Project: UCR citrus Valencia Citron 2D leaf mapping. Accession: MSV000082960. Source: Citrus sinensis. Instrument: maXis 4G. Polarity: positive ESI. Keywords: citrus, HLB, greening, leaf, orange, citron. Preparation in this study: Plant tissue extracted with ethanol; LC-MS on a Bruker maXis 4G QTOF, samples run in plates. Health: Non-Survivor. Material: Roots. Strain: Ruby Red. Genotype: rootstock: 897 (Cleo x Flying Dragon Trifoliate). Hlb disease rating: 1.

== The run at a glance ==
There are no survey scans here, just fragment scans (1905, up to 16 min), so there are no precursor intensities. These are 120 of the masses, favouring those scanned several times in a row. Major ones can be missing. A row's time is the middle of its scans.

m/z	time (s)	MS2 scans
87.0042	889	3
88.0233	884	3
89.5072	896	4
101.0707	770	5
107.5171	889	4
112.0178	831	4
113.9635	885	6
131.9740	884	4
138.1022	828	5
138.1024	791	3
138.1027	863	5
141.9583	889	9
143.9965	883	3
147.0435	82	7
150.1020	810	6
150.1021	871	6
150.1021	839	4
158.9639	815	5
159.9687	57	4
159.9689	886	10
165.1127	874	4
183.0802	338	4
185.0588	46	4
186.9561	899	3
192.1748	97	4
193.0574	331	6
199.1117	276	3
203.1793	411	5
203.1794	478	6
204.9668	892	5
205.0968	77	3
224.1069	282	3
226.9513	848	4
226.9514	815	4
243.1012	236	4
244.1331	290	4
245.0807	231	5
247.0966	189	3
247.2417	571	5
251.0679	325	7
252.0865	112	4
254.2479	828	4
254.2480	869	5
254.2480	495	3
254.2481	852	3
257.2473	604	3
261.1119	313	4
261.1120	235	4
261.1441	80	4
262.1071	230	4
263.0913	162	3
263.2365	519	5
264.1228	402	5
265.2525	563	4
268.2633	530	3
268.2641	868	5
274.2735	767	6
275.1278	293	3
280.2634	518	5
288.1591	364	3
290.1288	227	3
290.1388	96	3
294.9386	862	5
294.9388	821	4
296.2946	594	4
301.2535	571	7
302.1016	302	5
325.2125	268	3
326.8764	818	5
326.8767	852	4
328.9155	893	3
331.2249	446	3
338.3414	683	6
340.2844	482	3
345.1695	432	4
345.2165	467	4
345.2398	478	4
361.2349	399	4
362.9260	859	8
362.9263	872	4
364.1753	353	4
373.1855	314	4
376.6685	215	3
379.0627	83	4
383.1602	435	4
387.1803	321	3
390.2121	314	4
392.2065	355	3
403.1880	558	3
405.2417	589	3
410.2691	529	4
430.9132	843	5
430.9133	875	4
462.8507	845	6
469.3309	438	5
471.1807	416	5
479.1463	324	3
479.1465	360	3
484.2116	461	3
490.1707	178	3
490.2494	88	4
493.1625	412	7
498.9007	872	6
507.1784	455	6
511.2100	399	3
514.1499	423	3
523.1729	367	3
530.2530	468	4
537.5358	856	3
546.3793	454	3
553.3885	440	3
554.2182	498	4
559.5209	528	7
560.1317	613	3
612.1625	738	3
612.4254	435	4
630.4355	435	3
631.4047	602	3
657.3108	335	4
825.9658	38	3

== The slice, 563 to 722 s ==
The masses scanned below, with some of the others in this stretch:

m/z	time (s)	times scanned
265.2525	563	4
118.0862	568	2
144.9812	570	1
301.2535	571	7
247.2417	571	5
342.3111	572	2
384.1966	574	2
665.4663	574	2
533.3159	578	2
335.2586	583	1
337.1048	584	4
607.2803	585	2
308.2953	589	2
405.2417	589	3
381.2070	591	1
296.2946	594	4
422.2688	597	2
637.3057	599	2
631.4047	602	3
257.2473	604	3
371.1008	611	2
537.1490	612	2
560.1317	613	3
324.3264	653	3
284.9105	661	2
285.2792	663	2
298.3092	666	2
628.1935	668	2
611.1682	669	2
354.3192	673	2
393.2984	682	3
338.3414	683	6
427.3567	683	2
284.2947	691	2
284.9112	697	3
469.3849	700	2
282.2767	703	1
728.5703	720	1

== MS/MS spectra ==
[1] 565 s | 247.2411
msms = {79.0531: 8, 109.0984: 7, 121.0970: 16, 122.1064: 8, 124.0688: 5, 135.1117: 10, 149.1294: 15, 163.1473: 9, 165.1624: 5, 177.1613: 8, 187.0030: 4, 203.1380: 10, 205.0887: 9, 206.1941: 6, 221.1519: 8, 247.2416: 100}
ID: Best ion formula, uncertain: C18H31+.

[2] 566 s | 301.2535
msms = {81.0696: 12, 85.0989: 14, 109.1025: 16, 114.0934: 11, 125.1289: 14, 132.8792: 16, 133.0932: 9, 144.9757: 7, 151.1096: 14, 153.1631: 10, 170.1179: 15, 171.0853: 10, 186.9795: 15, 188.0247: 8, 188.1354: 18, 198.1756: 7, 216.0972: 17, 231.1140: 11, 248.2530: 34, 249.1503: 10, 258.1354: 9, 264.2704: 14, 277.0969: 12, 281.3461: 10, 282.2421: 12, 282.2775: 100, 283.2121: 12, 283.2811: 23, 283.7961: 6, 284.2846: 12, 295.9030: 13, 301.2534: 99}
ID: By mass alone: 153.1631 C11H21+, 109.1025 C8H13+, 81.0696 C6H9+.

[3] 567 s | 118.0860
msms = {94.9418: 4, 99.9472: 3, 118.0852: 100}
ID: Best ion formula, uncertain: C5H12NO2+. A better scan would help confirm this.

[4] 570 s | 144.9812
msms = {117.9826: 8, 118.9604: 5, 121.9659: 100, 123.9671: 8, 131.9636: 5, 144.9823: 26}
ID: Reads as inorganic or metal-containing ion.

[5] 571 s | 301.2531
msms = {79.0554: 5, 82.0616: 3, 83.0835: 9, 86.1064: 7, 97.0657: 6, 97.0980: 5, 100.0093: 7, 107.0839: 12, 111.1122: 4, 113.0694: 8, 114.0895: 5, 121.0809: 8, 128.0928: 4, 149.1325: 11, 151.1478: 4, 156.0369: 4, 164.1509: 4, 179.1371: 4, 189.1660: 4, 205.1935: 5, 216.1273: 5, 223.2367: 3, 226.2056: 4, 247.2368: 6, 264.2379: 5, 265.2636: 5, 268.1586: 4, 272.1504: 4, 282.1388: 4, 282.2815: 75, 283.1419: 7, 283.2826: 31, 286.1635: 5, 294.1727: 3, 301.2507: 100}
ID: By mass alone: 151.1478 C11H19+, 149.1325 C11H17+, 97.0657 C6H9O+, 79.0554 C6H7+.

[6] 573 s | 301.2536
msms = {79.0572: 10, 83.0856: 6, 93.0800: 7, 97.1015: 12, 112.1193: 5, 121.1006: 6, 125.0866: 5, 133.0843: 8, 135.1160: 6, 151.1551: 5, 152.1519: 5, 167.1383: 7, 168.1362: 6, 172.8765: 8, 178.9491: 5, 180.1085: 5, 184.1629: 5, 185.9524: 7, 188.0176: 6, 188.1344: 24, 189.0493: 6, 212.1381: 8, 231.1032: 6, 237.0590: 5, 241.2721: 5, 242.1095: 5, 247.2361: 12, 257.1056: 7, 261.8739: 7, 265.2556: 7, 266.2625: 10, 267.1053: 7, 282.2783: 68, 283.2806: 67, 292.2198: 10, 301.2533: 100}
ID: By mass alone: 97.1015 C7H13+, 83.0856 C6H11+.

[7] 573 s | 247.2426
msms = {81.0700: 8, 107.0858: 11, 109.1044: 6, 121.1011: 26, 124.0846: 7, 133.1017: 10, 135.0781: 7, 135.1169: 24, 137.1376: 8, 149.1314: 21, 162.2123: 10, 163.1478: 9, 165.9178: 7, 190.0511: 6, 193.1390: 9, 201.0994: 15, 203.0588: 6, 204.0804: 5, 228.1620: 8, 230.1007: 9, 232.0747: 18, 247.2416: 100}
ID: The ion is C18H31+.

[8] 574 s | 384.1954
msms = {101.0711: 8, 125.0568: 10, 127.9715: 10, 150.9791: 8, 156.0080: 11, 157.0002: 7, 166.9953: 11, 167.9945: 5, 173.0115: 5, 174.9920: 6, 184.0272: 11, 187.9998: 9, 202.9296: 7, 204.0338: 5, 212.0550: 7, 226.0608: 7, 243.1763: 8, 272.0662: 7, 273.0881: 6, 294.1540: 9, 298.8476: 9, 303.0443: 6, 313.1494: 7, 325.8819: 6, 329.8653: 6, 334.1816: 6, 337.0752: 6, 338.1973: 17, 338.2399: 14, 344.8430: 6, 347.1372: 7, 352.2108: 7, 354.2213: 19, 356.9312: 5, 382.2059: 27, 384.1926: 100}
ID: Best ion formula, uncertain: C24H27NNaO2+. Another ion of the same compound would help confirm this.

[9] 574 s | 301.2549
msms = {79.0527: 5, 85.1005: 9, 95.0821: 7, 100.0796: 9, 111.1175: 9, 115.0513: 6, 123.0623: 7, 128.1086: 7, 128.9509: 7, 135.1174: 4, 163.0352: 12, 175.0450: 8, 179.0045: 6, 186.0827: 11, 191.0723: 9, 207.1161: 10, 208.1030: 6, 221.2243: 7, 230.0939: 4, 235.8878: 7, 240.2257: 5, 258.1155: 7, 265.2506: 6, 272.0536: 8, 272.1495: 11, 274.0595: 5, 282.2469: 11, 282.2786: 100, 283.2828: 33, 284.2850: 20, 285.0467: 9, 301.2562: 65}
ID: By mass alone: 111.1175 C8H15+, 85.1005 C6H13+.

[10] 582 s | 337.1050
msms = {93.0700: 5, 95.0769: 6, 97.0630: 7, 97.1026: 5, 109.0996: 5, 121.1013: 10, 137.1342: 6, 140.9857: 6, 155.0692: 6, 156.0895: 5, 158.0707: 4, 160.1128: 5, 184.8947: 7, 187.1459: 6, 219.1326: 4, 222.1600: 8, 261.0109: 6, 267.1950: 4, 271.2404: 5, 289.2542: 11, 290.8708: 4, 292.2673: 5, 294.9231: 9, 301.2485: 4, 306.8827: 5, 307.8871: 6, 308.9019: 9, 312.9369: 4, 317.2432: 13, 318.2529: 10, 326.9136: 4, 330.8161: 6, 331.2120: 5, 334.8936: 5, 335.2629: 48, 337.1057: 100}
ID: By mass alone: 160.1128 C11H14N+, 121.1013 C9H13+, 93.0700 C7H9+.

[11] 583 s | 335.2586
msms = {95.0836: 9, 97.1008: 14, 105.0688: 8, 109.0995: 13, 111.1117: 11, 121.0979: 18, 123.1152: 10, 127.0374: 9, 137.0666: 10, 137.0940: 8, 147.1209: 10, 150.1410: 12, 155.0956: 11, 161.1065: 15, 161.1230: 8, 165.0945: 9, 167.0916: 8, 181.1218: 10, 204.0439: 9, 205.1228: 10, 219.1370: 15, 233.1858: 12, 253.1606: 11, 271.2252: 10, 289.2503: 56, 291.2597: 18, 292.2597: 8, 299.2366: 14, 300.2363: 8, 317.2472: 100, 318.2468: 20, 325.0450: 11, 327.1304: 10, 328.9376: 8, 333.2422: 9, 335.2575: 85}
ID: The ion is C21H35O3+.
Peaks: m/z 335.2575 precursor | m/z 317.2472 C21H33O2+ (loss of H2O) | m/z 299.2366 C21H31O+ (loss of 2 H2O) | m/z 289.2503 C20H33O+ (loss of CH2O2) | m/z 271.2252 C16H31O3+ (loss of C5H4) | m/z 219.1370 C14H19O2+ | m/z 205.1228 C13H17O2+ | m/z 181.1218 C11H17O2+ | m/z 127.0374 C6H7O3+ | m/z 123.1152 C9H15+ | m/z 105.0688 C8H9+ | m/z 97.1008 C7H13+

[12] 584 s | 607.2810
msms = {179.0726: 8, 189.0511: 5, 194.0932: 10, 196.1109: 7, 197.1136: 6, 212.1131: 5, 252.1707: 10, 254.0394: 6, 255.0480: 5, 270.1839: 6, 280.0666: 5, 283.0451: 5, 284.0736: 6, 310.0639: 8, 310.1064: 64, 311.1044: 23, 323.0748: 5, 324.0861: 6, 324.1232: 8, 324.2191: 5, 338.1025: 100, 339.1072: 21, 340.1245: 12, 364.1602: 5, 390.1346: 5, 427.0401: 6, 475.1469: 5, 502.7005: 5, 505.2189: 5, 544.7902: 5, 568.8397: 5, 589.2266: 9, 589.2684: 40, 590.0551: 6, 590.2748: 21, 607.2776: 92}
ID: Best ion formula, uncertain: C37H39N2O6+.
Peaks: m/z 607.2776 precursor | m/z 589.2684 C37H37N2O5+ (loss of H2O) | m/z 390.1346 C23H20NO5+ | m/z 338.1025 C19H16NO5+ | m/z 324.1232 C19H18NO4+ | m/z 324.0861 C18H14NO5+ | m/z 310.1064 C18H16NO4+ | m/z 270.1839 C18H24NO+ | m/z 212.1131 C7H18NO6+ | m/z 197.1136 C6H17N2O5+ | m/z 196.1109 C14H14N+ | m/z 189.0511 C6H9N2O5+

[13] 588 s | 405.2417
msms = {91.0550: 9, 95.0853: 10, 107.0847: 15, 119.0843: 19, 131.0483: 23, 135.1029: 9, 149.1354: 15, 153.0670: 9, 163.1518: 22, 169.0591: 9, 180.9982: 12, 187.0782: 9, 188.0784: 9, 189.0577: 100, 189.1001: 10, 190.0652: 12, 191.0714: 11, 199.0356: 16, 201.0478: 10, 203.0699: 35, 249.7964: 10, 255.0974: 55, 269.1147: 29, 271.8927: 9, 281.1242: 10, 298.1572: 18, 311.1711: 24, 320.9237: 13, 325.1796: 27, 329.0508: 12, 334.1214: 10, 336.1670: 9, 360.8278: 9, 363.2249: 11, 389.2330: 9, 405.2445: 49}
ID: By mass alone: 95.0853 C7H11+, 91.0550 C7H7+.

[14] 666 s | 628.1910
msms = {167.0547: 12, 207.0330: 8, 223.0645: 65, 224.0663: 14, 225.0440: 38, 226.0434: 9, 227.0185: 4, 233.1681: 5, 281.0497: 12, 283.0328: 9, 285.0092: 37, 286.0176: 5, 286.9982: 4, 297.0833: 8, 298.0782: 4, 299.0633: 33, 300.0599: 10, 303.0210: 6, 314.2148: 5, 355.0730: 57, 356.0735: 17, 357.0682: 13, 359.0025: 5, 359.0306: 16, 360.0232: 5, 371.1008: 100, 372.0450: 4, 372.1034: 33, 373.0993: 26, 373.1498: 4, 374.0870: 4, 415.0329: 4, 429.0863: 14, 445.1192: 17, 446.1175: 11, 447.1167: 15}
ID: The ion is best explained as C27H34NO16+.
Peaks: m/z 445.1192 C15H25O15+ | m/z 429.0863 C14H21O15+ | m/z 415.0329 C12H15O16+ | m/z 374.0870 C18H16NO8+ | m/z 373.1498 C17H25O9+ | m/z 298.0782 C9H16NO10+ | m/z 286.0176 C10H8NO9+ | m/z 285.0092 C7H9O12+ | m/z 281.0497 C9H13O10+ | m/z 227.0185 C9H7O7+ | m/z 167.0547 C5H11O6+

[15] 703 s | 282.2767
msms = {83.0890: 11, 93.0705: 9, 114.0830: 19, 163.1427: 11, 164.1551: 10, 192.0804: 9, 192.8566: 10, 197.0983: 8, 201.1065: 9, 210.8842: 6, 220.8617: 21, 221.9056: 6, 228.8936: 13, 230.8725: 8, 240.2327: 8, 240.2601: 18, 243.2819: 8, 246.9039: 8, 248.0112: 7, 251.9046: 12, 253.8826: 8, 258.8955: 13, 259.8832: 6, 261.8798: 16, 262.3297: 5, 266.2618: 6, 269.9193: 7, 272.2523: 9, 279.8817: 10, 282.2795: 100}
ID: Best ion formula, uncertain: C18H36NO+. A better scan would help confirm this. Much of the strong signal is not assigned to this ion.

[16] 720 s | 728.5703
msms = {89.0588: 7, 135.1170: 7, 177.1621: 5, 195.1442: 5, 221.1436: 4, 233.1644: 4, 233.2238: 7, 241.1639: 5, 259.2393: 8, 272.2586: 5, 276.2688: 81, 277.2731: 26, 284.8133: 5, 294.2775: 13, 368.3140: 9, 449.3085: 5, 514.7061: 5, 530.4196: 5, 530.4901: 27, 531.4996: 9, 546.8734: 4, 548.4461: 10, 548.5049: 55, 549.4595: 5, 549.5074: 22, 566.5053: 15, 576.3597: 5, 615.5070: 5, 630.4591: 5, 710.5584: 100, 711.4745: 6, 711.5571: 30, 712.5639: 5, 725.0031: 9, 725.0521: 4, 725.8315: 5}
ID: [M+H]+ of HexCer 35:2;O3, C41H77NO9.
Peaks: m/z 710.5584 C41H76NO8+ (loss of H2O) | m/z 630.4591 C34H64NO9+ (loss of C7H14) | m/z 548.5049 C35H66NO3+ | m/z 548.4461 C30H62NO7+ | m/z 531.4996 C32H67O5+ | m/z 530.4901 C35H64NO2+ | m/z 449.3085 C23H45O8+ | m/z 368.3140 C22H42NO3+ | m/z 294.2775 C19H36NO+ | m/z 276.2688 C19H34N+ | m/z 272.2586 C16H34NO2+ | m/z 259.2393 C19H31+ | m/z 233.2238 C17H29+ | m/z 177.1621 C13H21+ | m/z 135.1170 C10H15+

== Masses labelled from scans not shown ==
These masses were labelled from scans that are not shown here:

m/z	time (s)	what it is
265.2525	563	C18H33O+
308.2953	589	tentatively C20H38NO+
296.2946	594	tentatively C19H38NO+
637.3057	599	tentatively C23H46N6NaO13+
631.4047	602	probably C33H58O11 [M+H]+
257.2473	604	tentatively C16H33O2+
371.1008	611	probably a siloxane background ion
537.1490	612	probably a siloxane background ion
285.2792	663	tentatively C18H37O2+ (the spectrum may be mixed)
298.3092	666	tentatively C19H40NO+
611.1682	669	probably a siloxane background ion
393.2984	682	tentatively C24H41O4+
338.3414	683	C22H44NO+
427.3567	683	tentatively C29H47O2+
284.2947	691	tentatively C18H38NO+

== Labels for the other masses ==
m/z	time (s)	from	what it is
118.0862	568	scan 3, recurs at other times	tentatively C5H12NO2+ (perhaps background, or a peak's tail)
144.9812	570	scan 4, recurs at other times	probably an inorganic or metal-containing ion (perhaps background, or a peak's tail)
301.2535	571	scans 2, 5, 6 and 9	no label
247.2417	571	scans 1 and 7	tentatively C18H31+
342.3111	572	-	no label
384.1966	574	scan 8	tentatively C24H27NNaO2+
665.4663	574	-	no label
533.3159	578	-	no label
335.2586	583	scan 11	C21H35O3+
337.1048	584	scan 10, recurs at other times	no label (perhaps background, or a peak's tail)
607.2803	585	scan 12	tentatively C37H39N2O6+
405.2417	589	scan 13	no label
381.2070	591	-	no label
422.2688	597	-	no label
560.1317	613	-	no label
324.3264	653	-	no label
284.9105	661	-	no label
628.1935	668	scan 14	C27H34NO16+
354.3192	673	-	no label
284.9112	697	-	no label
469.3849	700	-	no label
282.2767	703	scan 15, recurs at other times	tentatively C18H36NO+ (the spectrum may be mixed) (perhaps background, or a peak's tail)
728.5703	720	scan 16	HexCer 35:2;O3, C41H77NO9 [M+H]+